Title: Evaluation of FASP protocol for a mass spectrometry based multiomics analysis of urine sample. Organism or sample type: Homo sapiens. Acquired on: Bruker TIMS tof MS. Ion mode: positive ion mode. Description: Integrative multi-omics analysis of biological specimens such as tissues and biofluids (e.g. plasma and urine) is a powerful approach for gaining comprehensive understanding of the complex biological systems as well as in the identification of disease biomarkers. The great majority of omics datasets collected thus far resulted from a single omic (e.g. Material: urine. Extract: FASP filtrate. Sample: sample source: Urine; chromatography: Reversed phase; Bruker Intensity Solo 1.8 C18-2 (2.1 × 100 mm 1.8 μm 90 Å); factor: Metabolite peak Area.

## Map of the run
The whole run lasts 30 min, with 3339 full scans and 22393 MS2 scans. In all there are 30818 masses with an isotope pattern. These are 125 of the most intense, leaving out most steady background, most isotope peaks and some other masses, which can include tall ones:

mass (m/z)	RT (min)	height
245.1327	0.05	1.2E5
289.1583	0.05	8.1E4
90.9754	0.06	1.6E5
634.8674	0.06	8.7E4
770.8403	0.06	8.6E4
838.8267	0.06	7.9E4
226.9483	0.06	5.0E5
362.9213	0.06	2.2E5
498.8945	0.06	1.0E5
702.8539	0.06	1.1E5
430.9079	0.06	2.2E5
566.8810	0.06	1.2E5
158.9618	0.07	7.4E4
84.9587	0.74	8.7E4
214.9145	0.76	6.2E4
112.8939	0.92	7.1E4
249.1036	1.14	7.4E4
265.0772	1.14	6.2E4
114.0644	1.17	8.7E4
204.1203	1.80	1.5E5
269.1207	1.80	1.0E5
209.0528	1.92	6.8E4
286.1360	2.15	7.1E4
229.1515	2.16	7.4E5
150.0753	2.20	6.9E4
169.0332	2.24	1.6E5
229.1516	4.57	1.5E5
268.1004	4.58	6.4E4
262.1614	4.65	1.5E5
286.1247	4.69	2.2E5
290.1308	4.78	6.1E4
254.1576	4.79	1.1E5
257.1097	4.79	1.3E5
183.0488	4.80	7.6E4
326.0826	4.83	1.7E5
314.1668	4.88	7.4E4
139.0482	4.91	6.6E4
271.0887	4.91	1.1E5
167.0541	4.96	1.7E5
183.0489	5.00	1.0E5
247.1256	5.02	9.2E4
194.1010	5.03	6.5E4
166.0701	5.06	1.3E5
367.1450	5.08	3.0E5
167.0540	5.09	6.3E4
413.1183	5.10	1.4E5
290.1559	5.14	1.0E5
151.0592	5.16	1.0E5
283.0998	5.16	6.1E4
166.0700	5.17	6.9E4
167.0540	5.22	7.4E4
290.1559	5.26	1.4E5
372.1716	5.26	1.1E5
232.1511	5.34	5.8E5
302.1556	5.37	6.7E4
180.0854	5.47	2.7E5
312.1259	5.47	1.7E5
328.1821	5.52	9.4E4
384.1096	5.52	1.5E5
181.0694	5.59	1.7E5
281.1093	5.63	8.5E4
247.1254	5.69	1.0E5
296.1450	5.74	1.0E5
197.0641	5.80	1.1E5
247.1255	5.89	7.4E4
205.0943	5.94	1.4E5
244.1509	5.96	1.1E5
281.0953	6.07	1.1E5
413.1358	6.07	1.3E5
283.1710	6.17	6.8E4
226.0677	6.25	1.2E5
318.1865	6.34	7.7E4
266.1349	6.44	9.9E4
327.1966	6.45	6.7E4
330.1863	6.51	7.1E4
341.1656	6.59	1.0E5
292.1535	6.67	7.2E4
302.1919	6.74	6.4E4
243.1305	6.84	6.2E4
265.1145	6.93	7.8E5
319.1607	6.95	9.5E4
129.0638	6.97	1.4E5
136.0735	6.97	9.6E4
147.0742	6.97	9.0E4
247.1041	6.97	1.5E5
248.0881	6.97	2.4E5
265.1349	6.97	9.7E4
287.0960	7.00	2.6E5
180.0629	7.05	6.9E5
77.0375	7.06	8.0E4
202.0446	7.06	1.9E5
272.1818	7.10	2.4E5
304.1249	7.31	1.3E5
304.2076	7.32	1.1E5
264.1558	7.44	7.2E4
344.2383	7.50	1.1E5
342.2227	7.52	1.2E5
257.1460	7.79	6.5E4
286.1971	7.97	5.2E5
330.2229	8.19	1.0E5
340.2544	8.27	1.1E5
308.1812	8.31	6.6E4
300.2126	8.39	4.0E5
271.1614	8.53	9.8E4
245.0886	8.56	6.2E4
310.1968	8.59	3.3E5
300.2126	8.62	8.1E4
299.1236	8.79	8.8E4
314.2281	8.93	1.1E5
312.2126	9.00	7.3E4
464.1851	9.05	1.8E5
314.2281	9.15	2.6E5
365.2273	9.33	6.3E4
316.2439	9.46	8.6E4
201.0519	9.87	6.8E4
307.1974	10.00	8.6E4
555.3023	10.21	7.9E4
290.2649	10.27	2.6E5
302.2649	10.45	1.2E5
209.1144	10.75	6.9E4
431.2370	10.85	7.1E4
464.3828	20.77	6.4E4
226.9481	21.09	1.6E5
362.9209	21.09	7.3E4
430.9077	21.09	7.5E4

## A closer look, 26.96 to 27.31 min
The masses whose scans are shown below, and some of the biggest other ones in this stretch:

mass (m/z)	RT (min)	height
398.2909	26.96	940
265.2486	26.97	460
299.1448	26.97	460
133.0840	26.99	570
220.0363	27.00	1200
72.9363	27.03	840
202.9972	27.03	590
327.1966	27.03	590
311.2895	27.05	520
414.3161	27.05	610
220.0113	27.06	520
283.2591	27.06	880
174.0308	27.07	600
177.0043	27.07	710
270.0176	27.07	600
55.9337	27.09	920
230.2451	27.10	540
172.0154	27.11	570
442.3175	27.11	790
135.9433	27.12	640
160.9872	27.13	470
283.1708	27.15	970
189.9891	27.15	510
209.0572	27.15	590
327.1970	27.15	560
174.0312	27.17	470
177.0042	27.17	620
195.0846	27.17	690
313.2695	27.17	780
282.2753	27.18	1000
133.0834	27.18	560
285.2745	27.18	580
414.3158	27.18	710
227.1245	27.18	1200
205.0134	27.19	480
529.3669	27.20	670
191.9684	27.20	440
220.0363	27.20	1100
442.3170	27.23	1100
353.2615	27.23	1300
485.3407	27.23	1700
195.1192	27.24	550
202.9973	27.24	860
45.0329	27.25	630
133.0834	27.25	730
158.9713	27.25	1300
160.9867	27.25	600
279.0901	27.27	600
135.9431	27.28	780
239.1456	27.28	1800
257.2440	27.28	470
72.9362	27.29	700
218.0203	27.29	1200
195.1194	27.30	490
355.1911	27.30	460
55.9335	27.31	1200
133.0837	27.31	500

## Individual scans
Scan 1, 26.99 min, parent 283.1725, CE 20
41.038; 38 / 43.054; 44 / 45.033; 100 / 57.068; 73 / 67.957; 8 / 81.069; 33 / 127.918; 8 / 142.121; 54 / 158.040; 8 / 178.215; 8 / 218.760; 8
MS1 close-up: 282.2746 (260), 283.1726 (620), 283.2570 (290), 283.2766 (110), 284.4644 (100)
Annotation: Ion C12H27O7+, likely [M+H]+ of C12H26O7; structure open. This scan alone may not settle the call. Confidence 0.79. The spectrum may be mixed.
Ranked candidates for C12H26O7 [M+H]+: Hexaethylene glycol, OCCOCCOCCOCCOCCOCCO (0.18) | OCCOCC(CCO)(COCCO)COCCO (0.08) | other (0.74)
Peak formulas, by exact mass: 81.069: C6H9+ | 57.068: C4H9+ | 45.033: C2H5O+ | 43.054: C3H7+ | 41.038: C3H5+

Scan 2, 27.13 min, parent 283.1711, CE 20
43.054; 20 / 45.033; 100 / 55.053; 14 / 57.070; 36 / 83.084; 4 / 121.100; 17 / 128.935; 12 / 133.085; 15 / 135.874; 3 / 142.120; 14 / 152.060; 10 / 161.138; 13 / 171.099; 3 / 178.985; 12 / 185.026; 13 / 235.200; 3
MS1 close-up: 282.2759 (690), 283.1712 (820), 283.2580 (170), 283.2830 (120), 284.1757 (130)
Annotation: Low-mass fragments fit 161.138 C6H17N4O+, 57.070 C4H9+, 55.053 C4H7+, 45.033 C2H5O+, 43.054 C3H7+.

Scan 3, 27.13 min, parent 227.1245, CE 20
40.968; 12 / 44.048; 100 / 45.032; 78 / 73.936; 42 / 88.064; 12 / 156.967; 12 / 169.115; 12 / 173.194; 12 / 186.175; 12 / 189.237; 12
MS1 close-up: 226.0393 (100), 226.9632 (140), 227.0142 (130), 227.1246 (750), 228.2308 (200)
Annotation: Low-mass fragments fit 45.032 C2H5O+, 44.048 C2H6N+.

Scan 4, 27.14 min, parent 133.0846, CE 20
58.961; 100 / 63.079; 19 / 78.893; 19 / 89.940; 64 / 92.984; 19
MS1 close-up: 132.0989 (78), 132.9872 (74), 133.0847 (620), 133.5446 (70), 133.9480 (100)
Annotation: Ion formula probably C6H13O3+. Some main peaks are unassigned, so the spectrum may be mixed.

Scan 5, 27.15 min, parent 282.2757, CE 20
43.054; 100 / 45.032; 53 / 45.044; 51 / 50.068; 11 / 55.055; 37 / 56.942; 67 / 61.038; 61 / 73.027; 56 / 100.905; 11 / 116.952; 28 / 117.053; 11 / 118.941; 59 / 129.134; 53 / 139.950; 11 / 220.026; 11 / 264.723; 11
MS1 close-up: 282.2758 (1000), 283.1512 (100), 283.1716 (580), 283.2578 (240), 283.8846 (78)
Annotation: Ion formula probably C18H36NO+. This scan alone may not settle the call. Some main peaks are unassigned, so the spectrum may be mixed.

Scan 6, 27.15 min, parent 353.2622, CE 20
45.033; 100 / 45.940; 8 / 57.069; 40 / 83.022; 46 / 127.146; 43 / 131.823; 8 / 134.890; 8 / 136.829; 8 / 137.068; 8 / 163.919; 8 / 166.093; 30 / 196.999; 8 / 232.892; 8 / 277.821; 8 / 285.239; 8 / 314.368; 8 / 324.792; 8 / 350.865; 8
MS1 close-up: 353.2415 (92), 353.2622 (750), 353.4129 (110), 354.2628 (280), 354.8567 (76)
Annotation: Low-mass fragments fit 127.146 C9H19+, 83.022 C3H3N2O+, 57.069 C4H9+, 45.033 C2H5O+.

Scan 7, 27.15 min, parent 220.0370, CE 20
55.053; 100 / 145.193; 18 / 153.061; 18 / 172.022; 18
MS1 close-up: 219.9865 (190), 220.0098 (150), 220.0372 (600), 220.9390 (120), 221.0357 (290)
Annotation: Likely inorganic or metal-containing ion. This scan alone may not settle the call. Confidence 0.78.

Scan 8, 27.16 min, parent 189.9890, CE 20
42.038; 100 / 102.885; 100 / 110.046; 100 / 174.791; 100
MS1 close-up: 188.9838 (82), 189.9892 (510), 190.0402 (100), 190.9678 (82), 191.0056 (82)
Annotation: Ion formula probably C6H5ClNO4+. Some main peaks are unassigned, so the spectrum may be mixed.

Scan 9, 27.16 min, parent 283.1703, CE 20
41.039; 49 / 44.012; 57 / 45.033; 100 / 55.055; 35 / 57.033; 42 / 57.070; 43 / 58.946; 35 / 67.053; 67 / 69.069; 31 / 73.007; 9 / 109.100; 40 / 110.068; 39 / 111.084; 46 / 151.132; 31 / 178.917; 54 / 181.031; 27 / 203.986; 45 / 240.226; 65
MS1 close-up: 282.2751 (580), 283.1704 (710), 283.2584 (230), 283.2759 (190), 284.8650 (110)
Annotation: Low-mass fragments fit 69.069 C5H9+, 57.070 C4H9+, 57.033 C3H5O+, 55.055 C4H7+, 45.033 C2H5O+, 41.039 C3H5+. The spectrum may be mixed.

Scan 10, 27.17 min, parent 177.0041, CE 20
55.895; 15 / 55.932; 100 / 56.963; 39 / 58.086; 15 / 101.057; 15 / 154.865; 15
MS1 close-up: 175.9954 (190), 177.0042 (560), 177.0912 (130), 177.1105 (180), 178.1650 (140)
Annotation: Likely inorganic or metal-containing ion. Confidence 0.65. The spectrum may be mixed.

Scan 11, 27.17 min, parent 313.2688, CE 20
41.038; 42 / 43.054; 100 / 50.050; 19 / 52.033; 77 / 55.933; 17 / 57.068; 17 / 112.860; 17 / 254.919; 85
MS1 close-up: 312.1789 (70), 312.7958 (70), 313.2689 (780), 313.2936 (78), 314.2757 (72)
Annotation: Low-mass fragments fit 43.054 C3H7+, 41.038 C3H5+.

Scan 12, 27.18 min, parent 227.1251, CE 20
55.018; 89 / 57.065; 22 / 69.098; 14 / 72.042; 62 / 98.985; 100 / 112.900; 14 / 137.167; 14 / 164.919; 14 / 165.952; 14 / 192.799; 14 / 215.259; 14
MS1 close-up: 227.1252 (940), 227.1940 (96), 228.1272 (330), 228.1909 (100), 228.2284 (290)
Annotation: Low-mass fragments fit 55.018 C3H3O+.

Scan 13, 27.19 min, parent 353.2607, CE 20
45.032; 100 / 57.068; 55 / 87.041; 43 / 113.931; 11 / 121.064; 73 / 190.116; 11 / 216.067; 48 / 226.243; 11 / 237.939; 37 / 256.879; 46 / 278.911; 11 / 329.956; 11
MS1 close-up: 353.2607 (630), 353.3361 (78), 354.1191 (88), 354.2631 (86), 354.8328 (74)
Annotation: Low-mass fragments fit 57.068 C4H9+, 45.032 C2H5O+.

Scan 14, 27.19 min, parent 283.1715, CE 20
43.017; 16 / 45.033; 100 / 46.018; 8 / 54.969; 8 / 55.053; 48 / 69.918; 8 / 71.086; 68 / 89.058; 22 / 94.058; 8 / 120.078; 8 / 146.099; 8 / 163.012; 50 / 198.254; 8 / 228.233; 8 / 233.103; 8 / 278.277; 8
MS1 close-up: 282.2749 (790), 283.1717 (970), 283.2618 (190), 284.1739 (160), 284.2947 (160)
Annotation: Low-mass fragments fit 89.058 C4H9O2+, 71.086 C5H11+, 55.053 C4H7+, 45.033 C2H5O+, 43.017 C2H3O+.

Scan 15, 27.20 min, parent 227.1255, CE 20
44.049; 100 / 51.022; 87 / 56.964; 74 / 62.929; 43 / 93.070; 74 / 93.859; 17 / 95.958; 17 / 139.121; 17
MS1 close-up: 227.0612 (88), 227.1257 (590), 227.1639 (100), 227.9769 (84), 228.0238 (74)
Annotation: Low-mass fragments fit 93.070 C7H9+, 44.049 C2H6N+.

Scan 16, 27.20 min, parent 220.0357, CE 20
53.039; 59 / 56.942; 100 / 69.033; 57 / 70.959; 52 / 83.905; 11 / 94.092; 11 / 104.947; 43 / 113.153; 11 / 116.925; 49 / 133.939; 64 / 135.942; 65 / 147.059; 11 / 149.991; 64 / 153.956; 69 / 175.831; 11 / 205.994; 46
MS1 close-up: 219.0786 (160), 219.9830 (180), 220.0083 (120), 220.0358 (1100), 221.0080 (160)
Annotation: Likely inorganic or metal-containing ion. Confidence 0.65.

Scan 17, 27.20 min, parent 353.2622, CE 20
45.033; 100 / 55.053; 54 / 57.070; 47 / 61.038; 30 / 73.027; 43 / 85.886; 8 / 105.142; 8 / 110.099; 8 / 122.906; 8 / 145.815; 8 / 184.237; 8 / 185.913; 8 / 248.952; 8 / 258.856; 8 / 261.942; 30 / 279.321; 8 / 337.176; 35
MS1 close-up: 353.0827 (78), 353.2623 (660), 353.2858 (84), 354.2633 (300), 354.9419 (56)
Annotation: Candidate ion formulas, none certain: C21H37O4+ 0.13. Low-mass fragments fit 73.027 C3H5O2+, 57.070 C4H9+, 55.053 C4H7+, 45.033 C2H5O+.

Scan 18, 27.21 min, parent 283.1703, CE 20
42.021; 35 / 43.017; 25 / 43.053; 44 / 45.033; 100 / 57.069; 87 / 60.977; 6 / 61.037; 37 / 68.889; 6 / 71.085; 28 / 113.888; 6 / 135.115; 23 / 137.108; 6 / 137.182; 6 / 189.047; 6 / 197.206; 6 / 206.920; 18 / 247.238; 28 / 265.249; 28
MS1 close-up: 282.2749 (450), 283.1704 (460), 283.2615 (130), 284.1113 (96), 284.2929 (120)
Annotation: Ion formula probably C12H27O7+. This spectrum alone may not be enough to confirm it. Confidence 0.56.
Peak formulas, by exact mass: 135.115: C10H15+ | 71.085: C5H11+ | 57.069: C4H9+ | 45.033: C2H5O+ | 43.053: C3H7+ | 43.017: C2H3O+

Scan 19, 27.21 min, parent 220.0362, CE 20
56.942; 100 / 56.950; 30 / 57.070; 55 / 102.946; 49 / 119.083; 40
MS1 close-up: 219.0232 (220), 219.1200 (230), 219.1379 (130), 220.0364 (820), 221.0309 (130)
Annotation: Likely inorganic or metal-containing ion. Confidence 0.65.

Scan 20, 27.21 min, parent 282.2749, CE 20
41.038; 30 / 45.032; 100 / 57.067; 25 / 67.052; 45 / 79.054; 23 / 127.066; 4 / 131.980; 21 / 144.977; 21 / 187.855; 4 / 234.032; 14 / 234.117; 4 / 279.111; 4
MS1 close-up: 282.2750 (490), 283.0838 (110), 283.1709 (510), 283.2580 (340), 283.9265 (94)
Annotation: Ion formula probably C18H36NO+. This scan alone may not settle the call. Confidence 0.73.
Peak formulas, by exact mass: 79.054: C6H7+ | 67.052: C5H7+ | 45.032: C2H5O+ | 41.038: C3H5+

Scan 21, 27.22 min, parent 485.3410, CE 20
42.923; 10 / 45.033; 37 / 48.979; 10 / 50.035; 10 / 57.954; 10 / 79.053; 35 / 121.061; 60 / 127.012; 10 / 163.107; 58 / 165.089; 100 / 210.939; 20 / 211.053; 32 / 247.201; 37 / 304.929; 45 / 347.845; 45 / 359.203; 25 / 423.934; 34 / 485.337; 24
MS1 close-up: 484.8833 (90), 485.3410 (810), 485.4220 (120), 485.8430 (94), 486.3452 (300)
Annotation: Candidate ion formulas, none certain: C25H50NaO7+ 0.14. Low-mass fragments fit 45.033 C2H5O+.

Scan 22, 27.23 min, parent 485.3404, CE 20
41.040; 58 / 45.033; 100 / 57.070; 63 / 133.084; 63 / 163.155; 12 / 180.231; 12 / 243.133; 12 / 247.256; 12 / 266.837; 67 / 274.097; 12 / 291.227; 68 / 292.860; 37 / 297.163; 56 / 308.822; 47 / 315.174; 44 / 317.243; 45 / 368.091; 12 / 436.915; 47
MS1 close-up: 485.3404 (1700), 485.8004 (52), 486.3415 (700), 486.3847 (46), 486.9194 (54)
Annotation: Low-mass fragments fit 163.155 C6H19N4O+, 57.070 C4H9+, 45.033 C2H5O+, 41.040 C3H5+.

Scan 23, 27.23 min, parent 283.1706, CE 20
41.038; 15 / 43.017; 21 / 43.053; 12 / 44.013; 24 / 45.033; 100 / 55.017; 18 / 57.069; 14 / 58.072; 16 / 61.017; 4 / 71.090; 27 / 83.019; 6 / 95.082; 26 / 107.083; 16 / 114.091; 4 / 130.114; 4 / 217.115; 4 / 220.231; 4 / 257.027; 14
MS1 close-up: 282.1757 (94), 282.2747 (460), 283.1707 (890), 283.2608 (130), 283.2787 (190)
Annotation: Low-mass fragments fit 57.069 C4H9+, 55.017 C3H3O+, 45.033 C2H5O+, 43.053 C3H7+, 43.017 C2H3O+, 41.038 C3H5+.

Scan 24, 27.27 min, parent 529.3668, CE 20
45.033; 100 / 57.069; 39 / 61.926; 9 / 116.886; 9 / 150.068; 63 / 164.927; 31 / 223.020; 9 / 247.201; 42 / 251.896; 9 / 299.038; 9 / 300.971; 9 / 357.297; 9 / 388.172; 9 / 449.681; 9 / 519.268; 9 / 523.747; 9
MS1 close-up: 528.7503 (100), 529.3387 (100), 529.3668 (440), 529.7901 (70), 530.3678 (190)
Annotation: Low-mass fragments fit 57.069 C4H9+, 45.033 C2H5O+.

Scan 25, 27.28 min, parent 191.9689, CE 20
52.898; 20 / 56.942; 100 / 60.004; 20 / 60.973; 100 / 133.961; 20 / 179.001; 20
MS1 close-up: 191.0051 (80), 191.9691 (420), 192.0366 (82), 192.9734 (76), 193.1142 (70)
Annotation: Likely inorganic or metal-containing ion. Confidence 0.65.

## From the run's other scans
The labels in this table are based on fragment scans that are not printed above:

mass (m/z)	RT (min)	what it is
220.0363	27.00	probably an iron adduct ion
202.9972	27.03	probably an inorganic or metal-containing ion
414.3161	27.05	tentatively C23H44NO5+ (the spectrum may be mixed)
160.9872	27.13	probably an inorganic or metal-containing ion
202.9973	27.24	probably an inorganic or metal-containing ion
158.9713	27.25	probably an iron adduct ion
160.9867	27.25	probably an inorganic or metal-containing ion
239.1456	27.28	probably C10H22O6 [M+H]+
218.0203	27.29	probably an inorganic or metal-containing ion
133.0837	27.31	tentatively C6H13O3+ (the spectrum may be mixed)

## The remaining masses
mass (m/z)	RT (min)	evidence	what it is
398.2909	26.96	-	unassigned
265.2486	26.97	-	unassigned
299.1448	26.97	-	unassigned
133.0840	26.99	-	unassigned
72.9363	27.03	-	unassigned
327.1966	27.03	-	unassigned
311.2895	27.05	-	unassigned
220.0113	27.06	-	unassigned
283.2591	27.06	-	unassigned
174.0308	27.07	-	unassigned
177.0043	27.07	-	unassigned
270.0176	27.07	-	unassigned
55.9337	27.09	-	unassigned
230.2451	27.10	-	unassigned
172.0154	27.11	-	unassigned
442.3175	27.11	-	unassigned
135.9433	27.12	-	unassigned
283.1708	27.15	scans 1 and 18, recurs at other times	probably C12H26O7 [M+H]+ (the spectrum may be mixed) (perhaps background, or a peak's tail)
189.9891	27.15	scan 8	tentatively C6H5ClNO4+ (the spectrum may be mixed)
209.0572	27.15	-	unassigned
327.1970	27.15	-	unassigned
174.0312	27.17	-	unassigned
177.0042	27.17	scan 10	probably an inorganic or metal-containing ion
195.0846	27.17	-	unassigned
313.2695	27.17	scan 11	unassigned
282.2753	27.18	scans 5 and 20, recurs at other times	tentatively C18H36NO+ (the spectrum may be mixed) (perhaps background, or a peak's tail)
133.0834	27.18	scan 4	tentatively C6H13O3+ (the spectrum may be mixed)
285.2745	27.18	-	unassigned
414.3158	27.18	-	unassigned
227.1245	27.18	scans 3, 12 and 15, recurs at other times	unassigned (perhaps background, or a peak's tail)
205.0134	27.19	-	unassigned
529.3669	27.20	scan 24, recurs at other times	unassigned (perhaps background, or a peak's tail)
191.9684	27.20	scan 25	probably an inorganic or metal-containing ion
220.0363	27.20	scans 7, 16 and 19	probably an inorganic or metal-containing ion
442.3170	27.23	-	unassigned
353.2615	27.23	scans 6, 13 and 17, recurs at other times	unassigned (perhaps background, or a peak's tail)
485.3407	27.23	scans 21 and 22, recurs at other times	unassigned (perhaps background, or a peak's tail)
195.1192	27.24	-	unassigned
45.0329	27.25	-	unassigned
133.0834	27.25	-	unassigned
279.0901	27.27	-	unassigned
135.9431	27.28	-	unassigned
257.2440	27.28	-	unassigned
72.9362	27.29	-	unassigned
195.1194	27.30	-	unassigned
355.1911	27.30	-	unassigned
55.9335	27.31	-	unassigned